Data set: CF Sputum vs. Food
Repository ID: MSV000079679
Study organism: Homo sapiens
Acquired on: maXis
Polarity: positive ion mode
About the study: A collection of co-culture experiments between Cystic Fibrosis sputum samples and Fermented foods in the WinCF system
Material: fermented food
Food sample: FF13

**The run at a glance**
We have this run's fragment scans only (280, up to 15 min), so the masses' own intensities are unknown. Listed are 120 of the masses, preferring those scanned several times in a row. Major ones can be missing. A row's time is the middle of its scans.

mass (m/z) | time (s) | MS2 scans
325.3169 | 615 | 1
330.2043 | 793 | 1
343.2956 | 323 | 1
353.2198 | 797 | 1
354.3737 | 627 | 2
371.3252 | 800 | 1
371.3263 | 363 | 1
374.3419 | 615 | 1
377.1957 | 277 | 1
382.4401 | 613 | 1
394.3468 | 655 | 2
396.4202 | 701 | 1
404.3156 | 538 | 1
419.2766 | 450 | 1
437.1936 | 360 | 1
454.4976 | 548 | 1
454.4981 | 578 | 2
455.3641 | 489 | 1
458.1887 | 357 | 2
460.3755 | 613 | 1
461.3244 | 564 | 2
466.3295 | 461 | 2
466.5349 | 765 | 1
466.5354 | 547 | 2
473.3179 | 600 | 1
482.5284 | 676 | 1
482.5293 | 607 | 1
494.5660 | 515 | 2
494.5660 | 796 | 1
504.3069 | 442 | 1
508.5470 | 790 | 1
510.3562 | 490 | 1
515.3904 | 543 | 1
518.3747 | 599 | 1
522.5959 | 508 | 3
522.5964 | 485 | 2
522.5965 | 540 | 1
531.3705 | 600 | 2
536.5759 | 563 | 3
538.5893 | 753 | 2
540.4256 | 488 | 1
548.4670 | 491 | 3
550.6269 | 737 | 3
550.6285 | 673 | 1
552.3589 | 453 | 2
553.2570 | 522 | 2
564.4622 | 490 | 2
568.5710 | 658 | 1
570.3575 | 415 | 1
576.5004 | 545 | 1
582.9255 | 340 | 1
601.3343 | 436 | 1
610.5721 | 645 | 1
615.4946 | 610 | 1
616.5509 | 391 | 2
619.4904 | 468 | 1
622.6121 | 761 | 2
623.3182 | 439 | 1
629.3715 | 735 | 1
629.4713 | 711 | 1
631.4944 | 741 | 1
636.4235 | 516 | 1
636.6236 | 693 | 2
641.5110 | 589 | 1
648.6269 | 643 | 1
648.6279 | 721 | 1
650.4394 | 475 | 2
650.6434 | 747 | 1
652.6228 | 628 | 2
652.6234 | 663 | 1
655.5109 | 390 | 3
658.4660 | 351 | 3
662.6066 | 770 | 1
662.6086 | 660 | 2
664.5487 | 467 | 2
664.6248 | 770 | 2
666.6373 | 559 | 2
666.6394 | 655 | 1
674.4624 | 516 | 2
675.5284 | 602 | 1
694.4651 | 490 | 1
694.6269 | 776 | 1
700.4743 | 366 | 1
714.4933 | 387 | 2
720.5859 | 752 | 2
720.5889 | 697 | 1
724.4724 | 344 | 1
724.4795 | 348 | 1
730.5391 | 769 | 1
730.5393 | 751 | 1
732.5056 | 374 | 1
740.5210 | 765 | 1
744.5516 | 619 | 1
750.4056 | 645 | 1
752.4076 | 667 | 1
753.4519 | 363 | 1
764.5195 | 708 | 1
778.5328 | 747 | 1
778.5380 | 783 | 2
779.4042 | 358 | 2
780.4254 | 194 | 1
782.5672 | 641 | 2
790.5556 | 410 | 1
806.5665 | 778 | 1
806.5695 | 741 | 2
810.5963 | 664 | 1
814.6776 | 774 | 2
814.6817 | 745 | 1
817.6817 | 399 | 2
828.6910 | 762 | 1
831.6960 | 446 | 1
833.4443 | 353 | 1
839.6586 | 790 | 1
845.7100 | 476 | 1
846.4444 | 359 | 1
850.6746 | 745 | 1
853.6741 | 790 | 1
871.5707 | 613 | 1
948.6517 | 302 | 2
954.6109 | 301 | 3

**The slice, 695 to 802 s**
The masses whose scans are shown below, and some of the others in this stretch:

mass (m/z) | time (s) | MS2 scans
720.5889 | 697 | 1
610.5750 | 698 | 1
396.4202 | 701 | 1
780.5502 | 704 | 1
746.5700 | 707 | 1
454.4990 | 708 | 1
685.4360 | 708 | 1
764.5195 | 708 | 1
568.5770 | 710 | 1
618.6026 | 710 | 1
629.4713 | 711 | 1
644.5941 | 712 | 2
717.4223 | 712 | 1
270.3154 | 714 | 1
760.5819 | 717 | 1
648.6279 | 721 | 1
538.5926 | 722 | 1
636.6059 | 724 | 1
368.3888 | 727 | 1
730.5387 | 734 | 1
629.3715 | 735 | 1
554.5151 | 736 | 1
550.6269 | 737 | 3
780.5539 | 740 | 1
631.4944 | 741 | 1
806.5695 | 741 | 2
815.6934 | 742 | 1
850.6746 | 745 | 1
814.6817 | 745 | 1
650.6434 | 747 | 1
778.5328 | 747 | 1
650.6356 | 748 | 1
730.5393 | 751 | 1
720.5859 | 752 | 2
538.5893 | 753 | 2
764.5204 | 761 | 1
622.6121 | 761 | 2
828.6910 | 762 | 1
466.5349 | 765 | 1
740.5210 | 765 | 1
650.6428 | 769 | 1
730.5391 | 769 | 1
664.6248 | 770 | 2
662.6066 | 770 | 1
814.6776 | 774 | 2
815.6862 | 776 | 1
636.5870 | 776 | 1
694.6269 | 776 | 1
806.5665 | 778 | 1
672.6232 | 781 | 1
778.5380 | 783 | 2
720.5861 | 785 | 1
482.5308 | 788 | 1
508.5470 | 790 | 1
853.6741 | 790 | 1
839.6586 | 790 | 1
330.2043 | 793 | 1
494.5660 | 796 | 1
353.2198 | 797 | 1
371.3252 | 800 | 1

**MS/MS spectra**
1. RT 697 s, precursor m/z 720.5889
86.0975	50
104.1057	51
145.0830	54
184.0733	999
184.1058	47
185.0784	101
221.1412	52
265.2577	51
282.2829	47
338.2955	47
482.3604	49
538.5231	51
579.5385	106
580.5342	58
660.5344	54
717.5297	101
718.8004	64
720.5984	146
Level 3: PC O-32:0 | C40H82NO7P | [M+H]+. Only the total of carbons and double bonds is known.
Fragment ions:
  m/z 720.5984 C40H83NO7P+ (precursor)
  m/z 660.5344 C37H75NO6P+ (C3H8O lost)
  m/z 579.5385 C37H71O4+
  m/z 482.3604 C24H53NO6P+
  m/z 86.0975 C5H12N+

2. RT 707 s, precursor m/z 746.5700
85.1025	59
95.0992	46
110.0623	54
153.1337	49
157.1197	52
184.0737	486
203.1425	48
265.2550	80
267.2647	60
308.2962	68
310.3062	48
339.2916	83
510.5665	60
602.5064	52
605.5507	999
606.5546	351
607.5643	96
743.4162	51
Ion formula C41H81NO8P+; adduct and structure open. Confidence 1.00. Likely class: Glycerophospholipids.
Fragment ions:
  m/z 607.5643 C39H75O4+
  m/z 605.5507 C39H73O4+
  m/z 339.2916 C21H39O3+
  m/z 308.2962 C20H38NO+
  m/z 203.1425 C14H19O+

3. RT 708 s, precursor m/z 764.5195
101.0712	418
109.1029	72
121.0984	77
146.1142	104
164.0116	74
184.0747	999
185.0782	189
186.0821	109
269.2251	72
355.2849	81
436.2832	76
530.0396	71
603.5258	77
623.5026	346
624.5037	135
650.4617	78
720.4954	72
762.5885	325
The ion is best explained as C43H75NO8P+.
Fragment ions:
  m/z 720.4954 C41H71NO7P+ (C2H4O lost)
  m/z 436.2832 C21H43NO6P+
  m/z 355.2849 C21H39O4+
  m/z 164.0116 C4H7NO4P+

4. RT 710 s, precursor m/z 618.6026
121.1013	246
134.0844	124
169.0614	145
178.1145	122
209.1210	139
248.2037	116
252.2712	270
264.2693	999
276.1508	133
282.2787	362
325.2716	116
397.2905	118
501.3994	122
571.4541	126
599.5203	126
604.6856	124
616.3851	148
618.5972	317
By mass alone: 121.1013 C9H13+.

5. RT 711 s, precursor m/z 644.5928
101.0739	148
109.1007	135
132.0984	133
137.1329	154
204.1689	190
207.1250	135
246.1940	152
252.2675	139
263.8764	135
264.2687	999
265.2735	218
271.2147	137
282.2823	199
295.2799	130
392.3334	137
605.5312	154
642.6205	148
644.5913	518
By mass alone: 137.1329 C10H17+, 109.1007 C8H13+.

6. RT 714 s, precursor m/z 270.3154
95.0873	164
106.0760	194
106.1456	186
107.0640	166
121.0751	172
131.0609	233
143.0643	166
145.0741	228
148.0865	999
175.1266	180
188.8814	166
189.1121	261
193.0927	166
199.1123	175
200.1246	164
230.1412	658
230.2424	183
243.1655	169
Ion formula probably C18H40N+. Some main peaks are unassigned, so the spectrum may be mixed.

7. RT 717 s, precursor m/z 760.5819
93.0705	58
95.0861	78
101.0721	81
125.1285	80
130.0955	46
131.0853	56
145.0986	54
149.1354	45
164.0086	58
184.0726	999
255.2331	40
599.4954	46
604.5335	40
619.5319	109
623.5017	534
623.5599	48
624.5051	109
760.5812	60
Fragments are those of a phosphatidylcholine. Mass fits PC 34:1, C42H82NO8P, as [M+H]+.
Fragment ions:
  m/z 760.5812 C42H83NO8P+ (precursor)
  m/z 623.5599 C39H75O5+
  m/z 619.5319 C39H71O5+
  m/z 604.5335 C38H70NO4+
  m/z 131.0853 C10H11+
  m/z 95.0861 C7H11+
  m/z 93.0705 C7H9+

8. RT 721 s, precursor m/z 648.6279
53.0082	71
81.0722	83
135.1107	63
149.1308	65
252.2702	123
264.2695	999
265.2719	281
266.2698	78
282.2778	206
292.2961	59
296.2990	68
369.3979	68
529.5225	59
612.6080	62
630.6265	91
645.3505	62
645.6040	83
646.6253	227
[M+H]+ of Cer 18:1;O2/24:1, C42H81NO3 (rule-based lipid annotation).
Fragment ions:
  m/z 612.6080 C42H78NO+ (2 H2O lost)
  m/z 264.2695 C18H34N+
  m/z 252.2702 C17H34N+

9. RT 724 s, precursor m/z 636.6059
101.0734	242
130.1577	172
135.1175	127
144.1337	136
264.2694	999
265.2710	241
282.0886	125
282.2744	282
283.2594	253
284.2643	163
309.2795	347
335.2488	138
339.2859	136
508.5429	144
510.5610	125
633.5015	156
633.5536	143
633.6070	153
By mass alone: 135.1175 C10H15+.

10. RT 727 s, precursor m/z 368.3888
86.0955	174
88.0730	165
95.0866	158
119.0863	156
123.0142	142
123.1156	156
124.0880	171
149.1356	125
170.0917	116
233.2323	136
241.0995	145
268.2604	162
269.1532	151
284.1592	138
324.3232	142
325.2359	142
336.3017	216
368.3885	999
Ion formula probably C24H50NO+. Some main peaks are unassigned, so the spectrum may be mixed.

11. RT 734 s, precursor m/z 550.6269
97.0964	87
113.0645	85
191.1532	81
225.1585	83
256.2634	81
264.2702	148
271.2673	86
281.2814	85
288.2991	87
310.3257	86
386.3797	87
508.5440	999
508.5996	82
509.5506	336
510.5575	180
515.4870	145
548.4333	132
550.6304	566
Ion formula probably C38H80N+. A better scan would help confirm this. Some main peaks are unassigned, so the spectrum may be mixed.

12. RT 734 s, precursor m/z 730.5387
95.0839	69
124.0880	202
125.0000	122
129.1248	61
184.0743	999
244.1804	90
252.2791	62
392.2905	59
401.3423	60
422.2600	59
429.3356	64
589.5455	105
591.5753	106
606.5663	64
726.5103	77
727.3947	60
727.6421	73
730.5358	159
PC 32:2, C40H76NO8P, [M+H]+; phosphatidylcholine by its class-specific fragments. Sum composition; the individual chains are not resolved.
Fragment ions:
  m/z 730.5358 C40H77NO8P+ (precursor)
  m/z 401.3423 C27H45O2+
  m/z 125.0000 C2H6O4P+

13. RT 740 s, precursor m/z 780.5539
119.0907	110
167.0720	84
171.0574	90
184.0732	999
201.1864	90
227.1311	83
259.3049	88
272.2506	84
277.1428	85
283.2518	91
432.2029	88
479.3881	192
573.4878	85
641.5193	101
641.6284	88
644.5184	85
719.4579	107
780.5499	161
Level 3: PC 36:5 | C44H78NO8P | [M+H]+. Only the total of carbons and double bonds is known.
Fragment ions:
  m/z 780.5499 C44H79NO8P+ (precursor)
  m/z 644.5184 C40H71NO3P+
  m/z 573.4878 C37H65O4+
  m/z 277.1428 C16H21O4+

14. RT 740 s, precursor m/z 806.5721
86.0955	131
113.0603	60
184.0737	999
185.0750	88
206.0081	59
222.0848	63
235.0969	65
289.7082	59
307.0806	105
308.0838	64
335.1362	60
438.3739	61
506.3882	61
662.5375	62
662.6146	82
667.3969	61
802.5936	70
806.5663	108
PC 38:6, C46H80NO8P, [M+H]+; phosphatidylcholine by its class-specific fragments.
Fragment ions:
  m/z 806.5663 C46H81NO8P+ (precursor)
  m/z 438.3739 C30H48NO+
  m/z 235.0969 C13H15O4+
  m/z 113.0603 C6H9O2+

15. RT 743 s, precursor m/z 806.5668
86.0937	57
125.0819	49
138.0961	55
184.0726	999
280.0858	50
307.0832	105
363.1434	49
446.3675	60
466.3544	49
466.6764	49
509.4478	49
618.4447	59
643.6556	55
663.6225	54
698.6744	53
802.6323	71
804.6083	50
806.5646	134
phosphatidylcholine; PC 38:6; C46H80NO8P; [M+H]+. Sum composition; the individual chains are not resolved.
Fragment ions:
  m/z 806.5646 C46H81NO8P+ (precursor)
  m/z 466.3544 C27H48NO5+

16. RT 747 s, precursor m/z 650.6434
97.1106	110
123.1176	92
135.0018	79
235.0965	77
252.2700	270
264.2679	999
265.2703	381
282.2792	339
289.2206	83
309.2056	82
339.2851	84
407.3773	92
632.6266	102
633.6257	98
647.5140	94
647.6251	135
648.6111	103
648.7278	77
Lipid: Cer 18:1;O2/24:0 (C42H83NO3, [M+H]+).
Fragment ions:
  m/z 282.2792 C18H36NO+
  m/z 264.2679 C18H34N+
  m/z 252.2700 C17H34N+
  m/z 123.1176 C9H15+

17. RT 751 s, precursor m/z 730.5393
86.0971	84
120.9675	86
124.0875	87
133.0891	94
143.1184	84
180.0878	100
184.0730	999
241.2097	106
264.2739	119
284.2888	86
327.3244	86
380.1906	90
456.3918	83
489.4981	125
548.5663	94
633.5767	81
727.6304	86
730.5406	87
phosphatidylcholine; PC 32:2; C40H76NO8P; [M+H]+.
Fragment ions:
  m/z 180.0878 C6H14NO5+
  m/z 86.0971 C5H12N+

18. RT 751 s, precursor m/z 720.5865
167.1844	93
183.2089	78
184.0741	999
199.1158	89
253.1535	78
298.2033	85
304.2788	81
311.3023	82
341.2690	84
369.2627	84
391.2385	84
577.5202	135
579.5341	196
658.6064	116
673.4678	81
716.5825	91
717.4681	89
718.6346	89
Level 3: PC O-32:0 | C40H82NO7P | [M+H]+.
Fragment ions:
  m/z 579.5341 C37H71O4+
  m/z 577.5202 C37H69O4+
  m/z 391.2385 C23H36O3P+
  m/z 341.2690 C20H37O4+

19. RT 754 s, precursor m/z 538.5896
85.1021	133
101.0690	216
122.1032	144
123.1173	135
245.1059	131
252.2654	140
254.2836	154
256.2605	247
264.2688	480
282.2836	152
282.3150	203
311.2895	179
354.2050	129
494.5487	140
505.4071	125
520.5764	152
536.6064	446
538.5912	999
Ion formula probably C36H76NO+. A better scan would help confirm this. Some main peaks are unassigned, so the spectrum may be mixed.

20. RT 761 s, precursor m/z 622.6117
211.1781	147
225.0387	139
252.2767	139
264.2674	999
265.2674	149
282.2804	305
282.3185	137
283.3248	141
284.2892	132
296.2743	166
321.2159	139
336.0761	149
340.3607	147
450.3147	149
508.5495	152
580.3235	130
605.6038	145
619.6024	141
Cer 18:1;O2/22:0, C40H79NO3, [M+H]+; ceramide by its class-specific fragments.
Fragment ions:
  m/z 282.2804 C18H36NO+

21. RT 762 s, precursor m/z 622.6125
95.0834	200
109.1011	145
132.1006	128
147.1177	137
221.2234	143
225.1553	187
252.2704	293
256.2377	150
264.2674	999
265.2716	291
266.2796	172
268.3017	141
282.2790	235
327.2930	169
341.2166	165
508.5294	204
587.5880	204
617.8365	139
Fragments are those of a ceramide. Mass fits Cer 18:1;O2/22:0, C40H79NO3, as [M+H]+.
Fragment ions:
  m/z 282.2790 C18H36NO+
  m/z 268.3017 C18H38N+
  m/z 147.1177 C11H15+
  m/z 109.1011 C8H13+

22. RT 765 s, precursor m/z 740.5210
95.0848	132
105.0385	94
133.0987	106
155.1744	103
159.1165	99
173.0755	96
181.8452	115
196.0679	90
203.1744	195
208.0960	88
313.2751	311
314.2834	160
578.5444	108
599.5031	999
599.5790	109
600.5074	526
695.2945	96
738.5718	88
Ion formula C41H75NO8P+; adduct and structure open. Confidence 1.00. Likely class: Glycerophospholipids.
Fragment ions:
  m/z 599.5031 C39H67O4+
  m/z 314.2834 C22H36N+
  m/z 313.2751 C19H37O3+
  m/z 159.1165 C12H15+
  m/z 95.0848 C7H11+

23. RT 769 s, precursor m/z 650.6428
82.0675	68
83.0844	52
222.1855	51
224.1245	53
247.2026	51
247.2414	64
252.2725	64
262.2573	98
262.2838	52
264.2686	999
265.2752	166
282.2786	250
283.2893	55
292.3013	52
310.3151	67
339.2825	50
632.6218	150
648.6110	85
Fragments are those of a ceramide. Mass fits Cer 18:1;O2/24:0, C42H83NO3, as [M+H]+. Double-bond positions are not determined.
Fragment ions:
  m/z 292.3013 C20H38N+
  m/z 282.2786 C18H36NO+
  m/z 264.2686 C18H34N+
  m/z 247.2414 C18H31+
  m/z 222.1855 C14H24NO+

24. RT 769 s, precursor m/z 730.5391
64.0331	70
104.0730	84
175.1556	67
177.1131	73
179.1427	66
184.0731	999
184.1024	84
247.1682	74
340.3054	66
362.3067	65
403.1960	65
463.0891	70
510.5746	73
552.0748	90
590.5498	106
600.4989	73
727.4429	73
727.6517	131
Fragments are those of a phosphatidylcholine. Mass fits PC 32:2, C40H76NO8P, as [M+H]+.
Fragment ions:
  m/z 600.4989 C38H66NO4+
  m/z 590.5498 C38H72NO3+
  m/z 362.3067 C23H40NO2+
  m/z 179.1427 C12H19O+

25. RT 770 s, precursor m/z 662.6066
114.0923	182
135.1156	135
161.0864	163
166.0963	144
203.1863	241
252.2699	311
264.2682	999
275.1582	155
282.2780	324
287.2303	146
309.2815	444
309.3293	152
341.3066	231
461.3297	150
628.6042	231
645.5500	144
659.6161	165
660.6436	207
Ion formula probably C42H80NO4+.

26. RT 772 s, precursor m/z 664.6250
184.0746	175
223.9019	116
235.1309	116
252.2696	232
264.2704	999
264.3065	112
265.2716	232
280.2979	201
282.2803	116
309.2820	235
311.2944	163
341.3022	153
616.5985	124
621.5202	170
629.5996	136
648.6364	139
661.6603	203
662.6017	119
Ion formula probably C42H82NO4+.

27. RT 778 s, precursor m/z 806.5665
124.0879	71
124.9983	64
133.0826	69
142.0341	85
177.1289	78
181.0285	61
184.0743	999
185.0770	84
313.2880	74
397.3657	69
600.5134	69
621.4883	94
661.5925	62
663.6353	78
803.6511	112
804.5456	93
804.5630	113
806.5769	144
Probably PC 38:6, C46H80NO8P, as [M+H]+. Confidence 0.74.
Fragment ions:
  m/z 806.5769 C46H81NO8P+ (precursor)
  m/z 600.5134 C35H71NO4P+
  m/z 313.2880 C23H37+

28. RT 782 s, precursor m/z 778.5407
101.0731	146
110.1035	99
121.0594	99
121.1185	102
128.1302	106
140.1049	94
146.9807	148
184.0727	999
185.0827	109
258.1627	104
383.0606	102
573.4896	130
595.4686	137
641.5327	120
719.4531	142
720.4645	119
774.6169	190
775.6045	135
A weak lead: PC 36:6, C44H76NO8P, [M+H]+. A better scan would help confirm this. Confidence 0.69.
Fragment ions:
  m/z 720.4645 C40H67NO8P+ (C4H10 lost)
  m/z 595.4686 C32H68O7P+
  m/z 573.4896 C37H65O4+

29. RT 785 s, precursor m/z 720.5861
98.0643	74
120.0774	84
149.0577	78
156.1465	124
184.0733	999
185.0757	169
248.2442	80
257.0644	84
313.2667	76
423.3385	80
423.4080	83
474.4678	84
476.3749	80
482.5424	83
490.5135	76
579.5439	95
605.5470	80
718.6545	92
ether phosphatidylcholine; PC O-32:0; C40H82NO7P; [M+H]+.

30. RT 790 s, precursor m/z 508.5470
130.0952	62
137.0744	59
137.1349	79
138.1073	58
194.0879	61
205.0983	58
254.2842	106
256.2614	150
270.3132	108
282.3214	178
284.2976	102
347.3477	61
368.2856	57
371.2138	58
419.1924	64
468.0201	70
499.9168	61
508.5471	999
Ion formula probably C34H70NO+. A better scan would help confirm this.

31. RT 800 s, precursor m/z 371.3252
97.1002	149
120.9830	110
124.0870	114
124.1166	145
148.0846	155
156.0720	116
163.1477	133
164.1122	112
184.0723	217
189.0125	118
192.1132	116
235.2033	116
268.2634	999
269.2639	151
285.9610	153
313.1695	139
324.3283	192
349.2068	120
By mass alone: 163.1477 C12H19+, 124.0870 C6H10N3+.

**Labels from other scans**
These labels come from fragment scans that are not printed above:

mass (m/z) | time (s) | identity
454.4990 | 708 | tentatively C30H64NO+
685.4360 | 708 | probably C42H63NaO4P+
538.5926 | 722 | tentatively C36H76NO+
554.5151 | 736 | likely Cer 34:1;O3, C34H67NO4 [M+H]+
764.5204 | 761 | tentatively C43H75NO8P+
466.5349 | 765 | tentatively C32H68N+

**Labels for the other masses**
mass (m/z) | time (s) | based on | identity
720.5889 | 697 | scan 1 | PC O-32:0, C40H82NO7P [M+H]+
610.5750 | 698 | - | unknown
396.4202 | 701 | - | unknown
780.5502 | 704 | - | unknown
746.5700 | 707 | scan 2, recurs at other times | C41H81NO8P+ (perhaps background, or a peak's tail)
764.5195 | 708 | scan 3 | C43H75NO8P+
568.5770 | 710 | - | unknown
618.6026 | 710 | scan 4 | unknown
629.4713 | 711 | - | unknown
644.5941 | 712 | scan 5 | unknown
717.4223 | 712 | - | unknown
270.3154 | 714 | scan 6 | tentatively C18H40N+ (the spectrum may be mixed)
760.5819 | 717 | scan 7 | PC 34:1, C42H82NO8P [M+H]+
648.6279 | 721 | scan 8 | Cer 18:1;O2/24:1, C42H81NO3 [M+H]+
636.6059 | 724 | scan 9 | unknown
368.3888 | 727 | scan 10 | tentatively C24H50NO+ (the spectrum may be mixed)
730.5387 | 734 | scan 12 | PC 32:2, C40H76NO8P [M+H]+
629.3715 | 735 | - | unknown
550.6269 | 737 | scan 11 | tentatively C38H80N+ (the spectrum may be mixed)
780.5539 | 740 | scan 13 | PC 36:5, C44H78NO8P [M+H]+
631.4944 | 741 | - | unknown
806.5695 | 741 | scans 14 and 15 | PC 38:6, C46H80NO8P [M+H]+
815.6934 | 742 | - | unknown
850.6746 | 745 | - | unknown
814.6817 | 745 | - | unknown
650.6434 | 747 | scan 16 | Cer 18:1;O2/24:0, C42H83NO3 [M+H]+
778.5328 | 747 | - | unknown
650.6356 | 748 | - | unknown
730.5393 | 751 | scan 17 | PC 32:2, C40H76NO8P [M+H]+
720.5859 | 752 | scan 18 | PC O-32:0, C40H82NO7P [M+H]+
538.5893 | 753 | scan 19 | tentatively C36H76NO+ (the spectrum may be mixed)
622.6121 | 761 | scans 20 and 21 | Cer 18:1;O2/22:0, C40H79NO3 [M+H]+
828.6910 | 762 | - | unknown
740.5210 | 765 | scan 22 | C41H75NO8P+
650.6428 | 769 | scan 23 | Cer 18:1;O2/24:0, C42H83NO3 [M+H]+
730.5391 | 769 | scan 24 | PC 32:2, C40H76NO8P [M+H]+
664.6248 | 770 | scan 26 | tentatively C42H82NO4+
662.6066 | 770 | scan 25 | tentatively C42H80NO4+
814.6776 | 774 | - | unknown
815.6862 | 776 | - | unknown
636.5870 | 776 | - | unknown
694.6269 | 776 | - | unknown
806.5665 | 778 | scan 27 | likely PC 38:6, C46H80NO8P [M+H]+
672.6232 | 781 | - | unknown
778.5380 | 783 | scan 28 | tentatively PC 36:6, C44H76NO8P [M+H]+
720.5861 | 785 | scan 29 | PC O-32:0, C40H82NO7P [M+H]+
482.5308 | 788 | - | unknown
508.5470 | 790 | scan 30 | tentatively C34H70NO+
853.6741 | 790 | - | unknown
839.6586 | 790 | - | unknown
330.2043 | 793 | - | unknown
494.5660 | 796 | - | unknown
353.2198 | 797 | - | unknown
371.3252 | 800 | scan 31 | unknown